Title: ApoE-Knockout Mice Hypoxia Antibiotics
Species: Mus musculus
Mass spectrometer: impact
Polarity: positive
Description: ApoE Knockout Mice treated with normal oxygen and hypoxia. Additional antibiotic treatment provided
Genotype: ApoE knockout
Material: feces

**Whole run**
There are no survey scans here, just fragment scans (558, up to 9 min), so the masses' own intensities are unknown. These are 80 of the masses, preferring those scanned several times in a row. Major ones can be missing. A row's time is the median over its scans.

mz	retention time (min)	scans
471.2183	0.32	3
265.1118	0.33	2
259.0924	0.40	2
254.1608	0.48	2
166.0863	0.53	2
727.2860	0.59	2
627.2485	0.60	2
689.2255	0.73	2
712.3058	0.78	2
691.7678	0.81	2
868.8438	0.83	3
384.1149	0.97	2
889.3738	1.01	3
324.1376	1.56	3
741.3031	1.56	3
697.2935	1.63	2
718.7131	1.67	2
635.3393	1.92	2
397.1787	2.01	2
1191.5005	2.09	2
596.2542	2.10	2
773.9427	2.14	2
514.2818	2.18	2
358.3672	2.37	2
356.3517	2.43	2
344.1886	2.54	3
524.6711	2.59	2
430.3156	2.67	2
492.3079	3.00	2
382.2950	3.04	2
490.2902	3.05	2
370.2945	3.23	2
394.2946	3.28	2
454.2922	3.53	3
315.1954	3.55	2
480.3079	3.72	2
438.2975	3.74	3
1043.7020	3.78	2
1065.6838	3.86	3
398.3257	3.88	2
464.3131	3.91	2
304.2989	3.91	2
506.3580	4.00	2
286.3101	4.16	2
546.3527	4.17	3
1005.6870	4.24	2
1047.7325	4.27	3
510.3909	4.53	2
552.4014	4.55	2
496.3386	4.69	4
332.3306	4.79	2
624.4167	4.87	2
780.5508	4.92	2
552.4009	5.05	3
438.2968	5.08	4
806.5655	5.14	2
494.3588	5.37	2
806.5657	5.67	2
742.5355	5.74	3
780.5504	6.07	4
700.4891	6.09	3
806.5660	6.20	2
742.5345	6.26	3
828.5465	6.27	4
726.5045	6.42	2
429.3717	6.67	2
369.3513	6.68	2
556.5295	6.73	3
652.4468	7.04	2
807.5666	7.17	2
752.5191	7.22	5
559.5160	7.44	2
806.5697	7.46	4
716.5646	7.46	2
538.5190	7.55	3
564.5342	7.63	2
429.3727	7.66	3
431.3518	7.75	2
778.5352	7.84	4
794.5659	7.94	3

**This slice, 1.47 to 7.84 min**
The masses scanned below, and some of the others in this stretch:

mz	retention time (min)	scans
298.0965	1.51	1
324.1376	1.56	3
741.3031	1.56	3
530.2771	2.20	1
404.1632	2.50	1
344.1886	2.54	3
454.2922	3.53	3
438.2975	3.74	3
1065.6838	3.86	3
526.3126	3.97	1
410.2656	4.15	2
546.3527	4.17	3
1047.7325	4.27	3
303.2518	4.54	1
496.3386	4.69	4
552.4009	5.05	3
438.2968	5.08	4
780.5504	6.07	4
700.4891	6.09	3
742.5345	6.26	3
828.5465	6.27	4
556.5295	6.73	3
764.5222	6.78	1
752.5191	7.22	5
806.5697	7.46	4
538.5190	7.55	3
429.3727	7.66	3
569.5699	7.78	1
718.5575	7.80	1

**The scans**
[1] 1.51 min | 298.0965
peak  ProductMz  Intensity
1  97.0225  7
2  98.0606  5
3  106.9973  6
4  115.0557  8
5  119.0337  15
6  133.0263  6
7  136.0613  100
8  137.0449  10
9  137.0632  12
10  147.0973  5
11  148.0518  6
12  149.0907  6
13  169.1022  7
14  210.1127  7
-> Tentatively 5'-methylthioadenosine, CSCC1OC(n2cnc3c(N)ncnc32)C(O)C1O (C11H15N5O3S, [M+H]+).
Ranked candidates for C11H15N5O3S [M+H]+: 5'-methylthioadenosine, CSCC1OC(n2cnc3c(N)ncnc32)C(O)C1O, p=70%; something else, p=30%
Assigned peaks: 137.0449 C5H5N4O+; 136.0613 C5H6N5+; 98.0606 C5H8NO+

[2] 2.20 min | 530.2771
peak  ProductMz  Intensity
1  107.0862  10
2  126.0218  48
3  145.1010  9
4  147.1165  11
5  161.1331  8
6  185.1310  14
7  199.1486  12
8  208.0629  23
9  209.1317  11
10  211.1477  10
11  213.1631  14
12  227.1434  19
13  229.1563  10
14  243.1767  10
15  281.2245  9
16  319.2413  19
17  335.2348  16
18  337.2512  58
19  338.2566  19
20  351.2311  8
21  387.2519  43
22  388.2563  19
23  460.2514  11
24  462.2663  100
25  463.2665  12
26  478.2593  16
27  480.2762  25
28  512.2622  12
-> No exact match. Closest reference: taurohyocholic acid, CC(CCC(=O)NCCS(=O)(=O)O)C1CCC2C3C(O)C(O)C4CC(O)CCC4(C)C3CCC12C ([M+H-H2O]+ 498.2884), shifted by +31.9898 (+O2). That gives C26H44NO8S+. The link is tentative.
Assigned peaks: 463.2665 C26H39O7+; 387.2519 C24H35O4+; 351.2311 C24H31O2+; 337.2512 C24H33O+; 319.2413 C24H31+; 227.1434 C16H19O+; 213.1631 C16H21+; 211.1477 C16H19+; 209.1317 C16H17+; 208.0629 C7H14NO4S+; 199.1486 C15H19+; 161.1331 C12H17+; 147.1165 C11H15+; 145.1010 C11H13+; 126.0218 C2H8NO3S+; 107.0862 C8H11+

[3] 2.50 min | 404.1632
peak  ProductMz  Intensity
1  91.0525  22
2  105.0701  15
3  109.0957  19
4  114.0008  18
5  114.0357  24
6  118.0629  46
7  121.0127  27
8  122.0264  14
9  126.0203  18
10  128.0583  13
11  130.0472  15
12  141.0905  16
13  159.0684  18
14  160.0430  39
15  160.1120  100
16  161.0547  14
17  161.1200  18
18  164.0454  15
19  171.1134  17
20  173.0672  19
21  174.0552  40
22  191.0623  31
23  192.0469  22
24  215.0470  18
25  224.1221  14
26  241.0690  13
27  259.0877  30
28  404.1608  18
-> Best ion formula, uncertain: C20H26N3O4S+.
Assigned peaks: 404.1608 C20H26N3O4S+ precursor; 259.0877 C11H17NO4S+•; 241.0690 C15H13OS+; 224.1221 C11H18N3S+; 192.0469 C10H10NOS+; 174.0552 C10H8NO2+; 171.1134 C8H15N2O2+; 164.0454 C7H6N3O2+; 161.1200 C11H15N+•; 161.0547 C5H9N2O4+; 160.1120 C11H14N+; 160.0430 C6H10NO2S+; 159.0684 C10H9NO+•; 141.0905 C8H13O2+; 122.0264 C3H8NO2S+; 114.0008 C4H4NOS+; 105.0701 C8H9+

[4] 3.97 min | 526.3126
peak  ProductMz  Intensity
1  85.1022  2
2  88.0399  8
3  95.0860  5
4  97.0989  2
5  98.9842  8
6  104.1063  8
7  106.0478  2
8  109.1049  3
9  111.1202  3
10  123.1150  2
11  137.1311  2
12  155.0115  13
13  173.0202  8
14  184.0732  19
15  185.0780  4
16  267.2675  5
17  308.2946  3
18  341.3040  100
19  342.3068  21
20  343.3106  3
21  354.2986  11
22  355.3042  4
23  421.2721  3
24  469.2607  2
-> The ion is C24H49NO9P+. Likely class: Glycerophospholipids.
Assigned peaks: 354.2986 C21H40NO3+; 341.3040 C21H41O3+; 267.2675 C18H35O+; 184.0732 C5H15NO4P+; 173.0202 C3H10O6P+; 104.1063 C5H14NO+; 98.9842 H4O4P+; 95.0860 C7H11+; 88.0399 C3H6NO2+

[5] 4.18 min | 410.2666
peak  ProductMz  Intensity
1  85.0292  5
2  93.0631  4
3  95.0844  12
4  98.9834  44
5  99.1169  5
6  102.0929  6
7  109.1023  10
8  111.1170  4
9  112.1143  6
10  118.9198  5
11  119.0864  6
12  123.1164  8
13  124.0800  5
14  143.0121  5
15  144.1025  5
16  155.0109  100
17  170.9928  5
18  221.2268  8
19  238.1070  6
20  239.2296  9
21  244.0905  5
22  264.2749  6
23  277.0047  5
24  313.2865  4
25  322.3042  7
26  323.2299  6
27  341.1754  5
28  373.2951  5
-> The ion is C19H41NO6P+.
Assigned peaks: 221.2268 C16H29+; 155.0109 C3H8O5P+; 144.1025 C7H14NO2+; 123.1164 C9H15+; 111.1170 C8H15+; 99.1169 C7H15+; 98.9834 H4O4P+; 85.0292 C4H5O2+

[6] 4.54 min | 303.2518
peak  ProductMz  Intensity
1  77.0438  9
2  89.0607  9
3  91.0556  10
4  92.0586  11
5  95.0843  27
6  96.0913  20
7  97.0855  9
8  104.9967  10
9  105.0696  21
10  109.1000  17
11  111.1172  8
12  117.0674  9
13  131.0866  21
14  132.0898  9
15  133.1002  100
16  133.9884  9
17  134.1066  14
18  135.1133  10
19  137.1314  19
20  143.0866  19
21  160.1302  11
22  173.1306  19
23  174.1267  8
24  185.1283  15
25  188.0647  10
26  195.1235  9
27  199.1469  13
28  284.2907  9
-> Best ion formula, uncertain: C17H35O4+.

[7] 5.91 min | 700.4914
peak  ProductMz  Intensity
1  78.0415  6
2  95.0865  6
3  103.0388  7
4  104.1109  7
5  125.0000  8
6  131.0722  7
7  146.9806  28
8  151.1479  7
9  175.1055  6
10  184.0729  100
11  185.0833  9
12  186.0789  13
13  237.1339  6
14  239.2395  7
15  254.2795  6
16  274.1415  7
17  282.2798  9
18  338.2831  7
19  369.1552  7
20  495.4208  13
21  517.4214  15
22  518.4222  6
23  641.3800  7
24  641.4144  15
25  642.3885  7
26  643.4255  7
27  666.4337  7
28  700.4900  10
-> C38H71NO8P+; most likely C38H70NO8P as [M+H]+. No structure assigned. Likely class: Glycerophospholipids.
Assigned peaks: 700.4900 C38H71NO8P+ precursor; 641.4144 C35H62O8P+; 282.2798 C18H36NO+; 274.1415 C9H25NO6P+; 184.0729 C5H15NO4P+; 151.1479 C11H19+; 125.0000 C2H6O4P+; 103.0388 C4H7O3+

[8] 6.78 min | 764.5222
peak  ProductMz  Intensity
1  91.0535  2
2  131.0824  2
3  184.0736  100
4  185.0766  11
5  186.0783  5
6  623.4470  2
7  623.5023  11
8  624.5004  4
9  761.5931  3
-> The ion is C43H75NO8P+. Likely class: Glycerophospholipids.
Assigned peaks: 623.5023 C41H67O4+; 184.0736 C5H15NO4P+

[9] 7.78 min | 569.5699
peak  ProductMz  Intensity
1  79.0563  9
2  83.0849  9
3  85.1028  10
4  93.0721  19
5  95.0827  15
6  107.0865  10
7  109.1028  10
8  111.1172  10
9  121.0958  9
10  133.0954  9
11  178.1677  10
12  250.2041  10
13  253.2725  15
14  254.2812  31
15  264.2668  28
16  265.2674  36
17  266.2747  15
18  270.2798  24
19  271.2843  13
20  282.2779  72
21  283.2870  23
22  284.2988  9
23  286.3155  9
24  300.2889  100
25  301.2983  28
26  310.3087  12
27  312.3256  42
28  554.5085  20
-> By mass alone: 111.1172 C8H15+, 83.0849 C6H11+.

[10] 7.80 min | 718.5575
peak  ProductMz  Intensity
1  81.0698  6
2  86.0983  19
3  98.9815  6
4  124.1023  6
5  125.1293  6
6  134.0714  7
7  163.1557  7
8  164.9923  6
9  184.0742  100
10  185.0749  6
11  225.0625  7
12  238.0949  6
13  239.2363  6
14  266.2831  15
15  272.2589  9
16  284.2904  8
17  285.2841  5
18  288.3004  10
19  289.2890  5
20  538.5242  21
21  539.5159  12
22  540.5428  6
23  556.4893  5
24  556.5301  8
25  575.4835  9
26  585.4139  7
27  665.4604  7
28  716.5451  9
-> By mass alone: 163.1557 C6H19N4O+, 81.0698 C6H9+.

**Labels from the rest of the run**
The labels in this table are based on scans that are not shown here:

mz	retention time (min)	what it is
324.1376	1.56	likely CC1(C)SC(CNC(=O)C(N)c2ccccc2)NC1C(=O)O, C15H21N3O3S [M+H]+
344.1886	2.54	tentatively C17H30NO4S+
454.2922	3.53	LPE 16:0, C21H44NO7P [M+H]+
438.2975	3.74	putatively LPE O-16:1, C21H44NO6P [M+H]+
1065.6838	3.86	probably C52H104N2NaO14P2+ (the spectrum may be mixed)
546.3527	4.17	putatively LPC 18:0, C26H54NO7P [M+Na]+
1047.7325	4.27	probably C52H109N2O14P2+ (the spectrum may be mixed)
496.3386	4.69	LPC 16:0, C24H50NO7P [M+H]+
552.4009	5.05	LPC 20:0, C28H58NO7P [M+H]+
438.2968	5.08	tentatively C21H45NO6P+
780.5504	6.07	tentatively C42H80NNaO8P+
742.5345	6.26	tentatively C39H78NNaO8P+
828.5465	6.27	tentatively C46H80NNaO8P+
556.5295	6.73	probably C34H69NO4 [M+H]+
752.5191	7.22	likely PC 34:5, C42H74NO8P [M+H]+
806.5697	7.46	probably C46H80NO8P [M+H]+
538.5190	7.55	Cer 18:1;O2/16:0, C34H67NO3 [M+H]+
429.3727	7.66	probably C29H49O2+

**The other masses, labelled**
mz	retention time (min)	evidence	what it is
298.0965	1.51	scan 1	tentatively 5'-methylthioadenosine, C11H15N5O3S [M+H]+
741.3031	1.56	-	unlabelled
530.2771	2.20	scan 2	C26H44NO8S+
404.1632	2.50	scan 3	tentatively C20H26N3O4S+
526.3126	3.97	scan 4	C24H49NO9P+
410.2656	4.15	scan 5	C19H41NO6P+
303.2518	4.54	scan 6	tentatively C17H35O4+
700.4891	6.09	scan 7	probably C38H70NO8P [M+H]+
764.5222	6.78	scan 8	C43H75NO8P+
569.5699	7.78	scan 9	unlabelled
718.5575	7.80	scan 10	unlabelled